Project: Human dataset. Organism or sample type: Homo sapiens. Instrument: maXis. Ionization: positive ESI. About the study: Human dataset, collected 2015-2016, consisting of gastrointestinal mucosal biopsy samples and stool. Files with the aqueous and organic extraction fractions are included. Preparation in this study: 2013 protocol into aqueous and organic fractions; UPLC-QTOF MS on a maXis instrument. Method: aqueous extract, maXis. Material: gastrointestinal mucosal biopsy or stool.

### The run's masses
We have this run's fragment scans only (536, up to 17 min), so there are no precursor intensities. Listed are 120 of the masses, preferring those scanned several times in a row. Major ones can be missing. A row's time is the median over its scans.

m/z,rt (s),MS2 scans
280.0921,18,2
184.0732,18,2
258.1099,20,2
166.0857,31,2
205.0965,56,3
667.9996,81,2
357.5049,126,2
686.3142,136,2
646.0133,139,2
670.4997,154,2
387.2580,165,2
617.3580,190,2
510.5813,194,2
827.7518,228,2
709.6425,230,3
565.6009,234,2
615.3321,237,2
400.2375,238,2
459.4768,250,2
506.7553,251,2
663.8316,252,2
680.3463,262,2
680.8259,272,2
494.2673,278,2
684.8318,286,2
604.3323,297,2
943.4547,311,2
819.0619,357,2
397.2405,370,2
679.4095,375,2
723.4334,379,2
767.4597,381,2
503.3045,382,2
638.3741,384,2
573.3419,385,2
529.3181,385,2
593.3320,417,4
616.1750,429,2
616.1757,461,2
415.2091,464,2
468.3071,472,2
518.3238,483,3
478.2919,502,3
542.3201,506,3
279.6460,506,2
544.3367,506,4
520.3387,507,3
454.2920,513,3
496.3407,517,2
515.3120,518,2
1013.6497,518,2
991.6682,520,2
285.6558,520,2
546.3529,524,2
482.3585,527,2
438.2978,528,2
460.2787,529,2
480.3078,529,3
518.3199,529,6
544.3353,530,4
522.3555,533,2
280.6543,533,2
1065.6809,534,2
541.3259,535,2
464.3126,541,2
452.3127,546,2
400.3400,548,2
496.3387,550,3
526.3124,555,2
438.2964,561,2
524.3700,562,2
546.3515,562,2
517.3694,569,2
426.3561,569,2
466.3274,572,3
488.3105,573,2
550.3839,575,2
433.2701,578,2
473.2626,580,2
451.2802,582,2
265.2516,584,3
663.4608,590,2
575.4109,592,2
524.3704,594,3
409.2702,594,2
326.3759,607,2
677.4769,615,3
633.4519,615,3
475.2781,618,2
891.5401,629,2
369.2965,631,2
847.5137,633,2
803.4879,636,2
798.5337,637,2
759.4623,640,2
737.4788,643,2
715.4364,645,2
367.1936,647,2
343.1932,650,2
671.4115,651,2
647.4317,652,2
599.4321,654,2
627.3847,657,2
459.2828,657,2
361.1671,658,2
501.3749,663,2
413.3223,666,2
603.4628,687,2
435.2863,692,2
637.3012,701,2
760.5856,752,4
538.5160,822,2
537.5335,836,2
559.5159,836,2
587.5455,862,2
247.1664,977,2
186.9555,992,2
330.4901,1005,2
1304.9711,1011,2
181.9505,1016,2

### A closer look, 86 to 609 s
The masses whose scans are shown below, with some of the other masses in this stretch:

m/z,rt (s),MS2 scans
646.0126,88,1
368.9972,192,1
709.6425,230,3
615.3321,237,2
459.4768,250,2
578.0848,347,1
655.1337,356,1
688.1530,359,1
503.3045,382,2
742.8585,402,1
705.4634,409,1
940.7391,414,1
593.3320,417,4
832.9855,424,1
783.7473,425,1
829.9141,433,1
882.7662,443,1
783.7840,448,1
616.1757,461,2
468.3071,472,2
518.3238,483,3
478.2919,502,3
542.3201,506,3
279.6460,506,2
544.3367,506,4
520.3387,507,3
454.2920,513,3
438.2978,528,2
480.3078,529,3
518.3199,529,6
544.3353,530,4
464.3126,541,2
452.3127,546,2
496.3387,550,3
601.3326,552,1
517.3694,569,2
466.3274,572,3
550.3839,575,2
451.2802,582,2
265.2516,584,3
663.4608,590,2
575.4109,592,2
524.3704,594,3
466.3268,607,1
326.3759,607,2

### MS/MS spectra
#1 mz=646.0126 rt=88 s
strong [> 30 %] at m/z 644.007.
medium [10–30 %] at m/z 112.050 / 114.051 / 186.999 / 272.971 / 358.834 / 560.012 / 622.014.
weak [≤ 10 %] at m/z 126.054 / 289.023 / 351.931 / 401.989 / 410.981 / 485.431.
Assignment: Mass differences fit C3H2O3 to 560.012. Formula: undetermined. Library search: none.

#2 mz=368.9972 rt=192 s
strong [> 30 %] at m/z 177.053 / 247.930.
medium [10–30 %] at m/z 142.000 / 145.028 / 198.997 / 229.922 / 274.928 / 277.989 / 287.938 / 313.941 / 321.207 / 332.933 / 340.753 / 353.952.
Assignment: Ranked ion formulas (unconfirmed): C14H11Cl2N4O2S+ 0.10. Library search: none.

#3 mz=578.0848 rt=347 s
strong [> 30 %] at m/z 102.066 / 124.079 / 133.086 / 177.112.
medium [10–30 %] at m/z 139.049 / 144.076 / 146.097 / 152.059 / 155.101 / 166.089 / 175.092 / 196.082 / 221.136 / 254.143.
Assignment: Fragments with one fitting formula: 146.097 C10H12N+, 144.076 C5H10N3O2+. Formula: undetermined. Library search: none.

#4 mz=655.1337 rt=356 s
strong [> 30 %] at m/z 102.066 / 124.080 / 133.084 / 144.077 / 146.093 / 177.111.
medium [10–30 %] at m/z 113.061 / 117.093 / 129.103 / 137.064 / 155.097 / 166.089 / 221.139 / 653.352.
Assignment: Fragments with one fitting formula: 129.103 C6H13N2O+, 113.061 C6H9O2+. Formula: undetermined. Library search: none.

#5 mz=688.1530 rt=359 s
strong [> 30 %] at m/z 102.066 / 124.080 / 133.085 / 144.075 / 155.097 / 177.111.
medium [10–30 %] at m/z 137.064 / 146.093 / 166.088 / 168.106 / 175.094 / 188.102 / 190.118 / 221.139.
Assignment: Fragments with one fitting formula: 144.075 C5H10N3O2+. Formula: undetermined. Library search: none.

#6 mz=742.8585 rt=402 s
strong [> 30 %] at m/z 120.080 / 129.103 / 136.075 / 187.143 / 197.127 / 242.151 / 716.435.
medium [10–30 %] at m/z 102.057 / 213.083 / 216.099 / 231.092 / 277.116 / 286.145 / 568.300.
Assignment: Fragments with one fitting formula: 129.103 C6H13N2O+, 120.080 C8H10N+. Formula: undetermined. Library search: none.

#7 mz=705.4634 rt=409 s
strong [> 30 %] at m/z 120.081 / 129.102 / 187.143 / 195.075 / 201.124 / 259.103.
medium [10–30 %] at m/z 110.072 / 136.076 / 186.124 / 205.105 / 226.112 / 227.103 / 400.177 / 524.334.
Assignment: Fragments with one fitting formula: 136.076 C8H10NO+, 120.081 C8H10N+. Formula: undetermined. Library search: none.

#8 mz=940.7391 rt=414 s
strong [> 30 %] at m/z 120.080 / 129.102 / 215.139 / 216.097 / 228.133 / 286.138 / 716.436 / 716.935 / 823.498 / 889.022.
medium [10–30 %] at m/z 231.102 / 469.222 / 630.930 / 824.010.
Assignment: Ion formula probably C61H98NO6+. Some main peaks are unassigned, so the spectrum may be mixed.

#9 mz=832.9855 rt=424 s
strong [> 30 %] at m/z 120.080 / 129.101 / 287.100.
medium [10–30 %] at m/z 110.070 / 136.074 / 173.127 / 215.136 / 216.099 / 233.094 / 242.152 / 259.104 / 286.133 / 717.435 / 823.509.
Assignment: Formula: undetermined. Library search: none.

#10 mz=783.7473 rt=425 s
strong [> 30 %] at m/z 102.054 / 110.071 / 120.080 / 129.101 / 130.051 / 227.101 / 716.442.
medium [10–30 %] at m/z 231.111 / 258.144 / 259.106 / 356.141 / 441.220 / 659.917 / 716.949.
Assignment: Fragments with one fitting formula: 102.054 C4H8NO2+. Formula: undetermined. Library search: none.

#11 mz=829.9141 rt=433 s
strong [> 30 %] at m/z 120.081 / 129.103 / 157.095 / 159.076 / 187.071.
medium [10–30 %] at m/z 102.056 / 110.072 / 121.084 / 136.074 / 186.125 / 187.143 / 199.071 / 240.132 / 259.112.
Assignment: Fragments with one fitting formula: 120.081 C8H10N+, 102.056 C4H8NO2+. Formula: undetermined. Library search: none.

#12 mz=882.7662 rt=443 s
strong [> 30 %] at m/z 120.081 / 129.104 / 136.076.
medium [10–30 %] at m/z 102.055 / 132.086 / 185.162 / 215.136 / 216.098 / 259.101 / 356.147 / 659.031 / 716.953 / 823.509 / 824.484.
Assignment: Fragments with one fitting formula: 136.076 C8H10NO+, 120.081 C8H10N+, 102.055 C4H8NO2+. Formula: undetermined. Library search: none.

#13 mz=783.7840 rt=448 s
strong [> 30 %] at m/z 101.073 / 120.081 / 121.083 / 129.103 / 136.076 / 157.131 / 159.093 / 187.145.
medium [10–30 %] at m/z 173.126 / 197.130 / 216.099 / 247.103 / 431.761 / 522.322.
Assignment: Fragments with one fitting formula: 136.076 C8H10NO+, 129.103 C6H13N2O+, 120.081 C8H10N+. Formula: undetermined. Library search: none.

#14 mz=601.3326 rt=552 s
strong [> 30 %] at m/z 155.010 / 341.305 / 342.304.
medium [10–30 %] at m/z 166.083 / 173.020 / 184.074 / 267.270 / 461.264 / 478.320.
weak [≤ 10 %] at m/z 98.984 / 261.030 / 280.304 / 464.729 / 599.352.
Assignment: Tentatively the lipid LPI 18:0 (C27H53O12P, [M+H]+). (p = 0.63).
Peak formulas, by exact mass: m/z 341.305 C21H41O3+; m/z 261.030 C13H10O4P+; m/z 173.020 C3H10O6P+; m/z 155.010 C3H8O5P+; m/z 98.984 H4O4P+

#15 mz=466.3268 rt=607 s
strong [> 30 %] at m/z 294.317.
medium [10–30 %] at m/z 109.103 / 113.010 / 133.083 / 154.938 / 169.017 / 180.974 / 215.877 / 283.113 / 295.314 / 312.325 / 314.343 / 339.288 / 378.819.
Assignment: Tentatively the lipid LPE O-18:1 (C23H48NO6P, [M+H]+).

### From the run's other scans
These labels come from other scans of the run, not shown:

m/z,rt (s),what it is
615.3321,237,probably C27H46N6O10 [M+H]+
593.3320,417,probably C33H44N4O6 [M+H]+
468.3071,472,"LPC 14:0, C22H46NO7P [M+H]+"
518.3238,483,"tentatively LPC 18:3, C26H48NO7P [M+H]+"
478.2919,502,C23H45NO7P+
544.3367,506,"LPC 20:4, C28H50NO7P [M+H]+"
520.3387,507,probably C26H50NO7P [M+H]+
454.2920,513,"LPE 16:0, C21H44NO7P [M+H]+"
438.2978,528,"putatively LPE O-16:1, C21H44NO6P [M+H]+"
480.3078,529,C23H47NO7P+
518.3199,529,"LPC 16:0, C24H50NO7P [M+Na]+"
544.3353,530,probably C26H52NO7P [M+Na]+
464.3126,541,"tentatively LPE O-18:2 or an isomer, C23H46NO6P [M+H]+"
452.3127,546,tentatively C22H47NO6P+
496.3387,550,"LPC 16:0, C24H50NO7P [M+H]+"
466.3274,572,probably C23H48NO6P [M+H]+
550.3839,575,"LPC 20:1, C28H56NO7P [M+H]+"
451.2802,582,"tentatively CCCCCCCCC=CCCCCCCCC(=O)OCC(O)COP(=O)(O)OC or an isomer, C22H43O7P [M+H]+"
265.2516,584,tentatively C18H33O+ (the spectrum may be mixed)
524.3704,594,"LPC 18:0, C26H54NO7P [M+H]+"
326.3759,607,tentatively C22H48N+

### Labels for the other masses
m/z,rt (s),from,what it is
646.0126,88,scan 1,not assigned
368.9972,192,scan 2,not assigned
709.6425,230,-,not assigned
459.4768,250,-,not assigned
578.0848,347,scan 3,not assigned
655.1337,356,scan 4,not assigned
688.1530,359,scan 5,not assigned
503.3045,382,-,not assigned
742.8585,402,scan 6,not assigned
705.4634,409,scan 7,not assigned
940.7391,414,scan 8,tentatively C61H98NO6+ (the spectrum may be mixed)
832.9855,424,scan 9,not assigned
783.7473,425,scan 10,not assigned
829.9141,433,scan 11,not assigned
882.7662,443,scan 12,not assigned
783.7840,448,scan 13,not assigned
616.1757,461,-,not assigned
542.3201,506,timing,probably [M+Na]+ of the molecule that gives 520.3387 (C26H50NO7P)
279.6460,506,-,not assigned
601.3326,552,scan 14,"tentatively LPI 18:0, C27H53O12P [M+H]+"
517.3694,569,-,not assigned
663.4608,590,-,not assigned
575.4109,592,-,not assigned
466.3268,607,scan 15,"tentatively LPE O-18:1, C23H48NO6P [M+H]+"

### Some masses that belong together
- At 507 s, 2 masses probably come from one molecule, C26H50NO7P: 520.3387 [M+H]+ and 542.3201 [M+Na]+.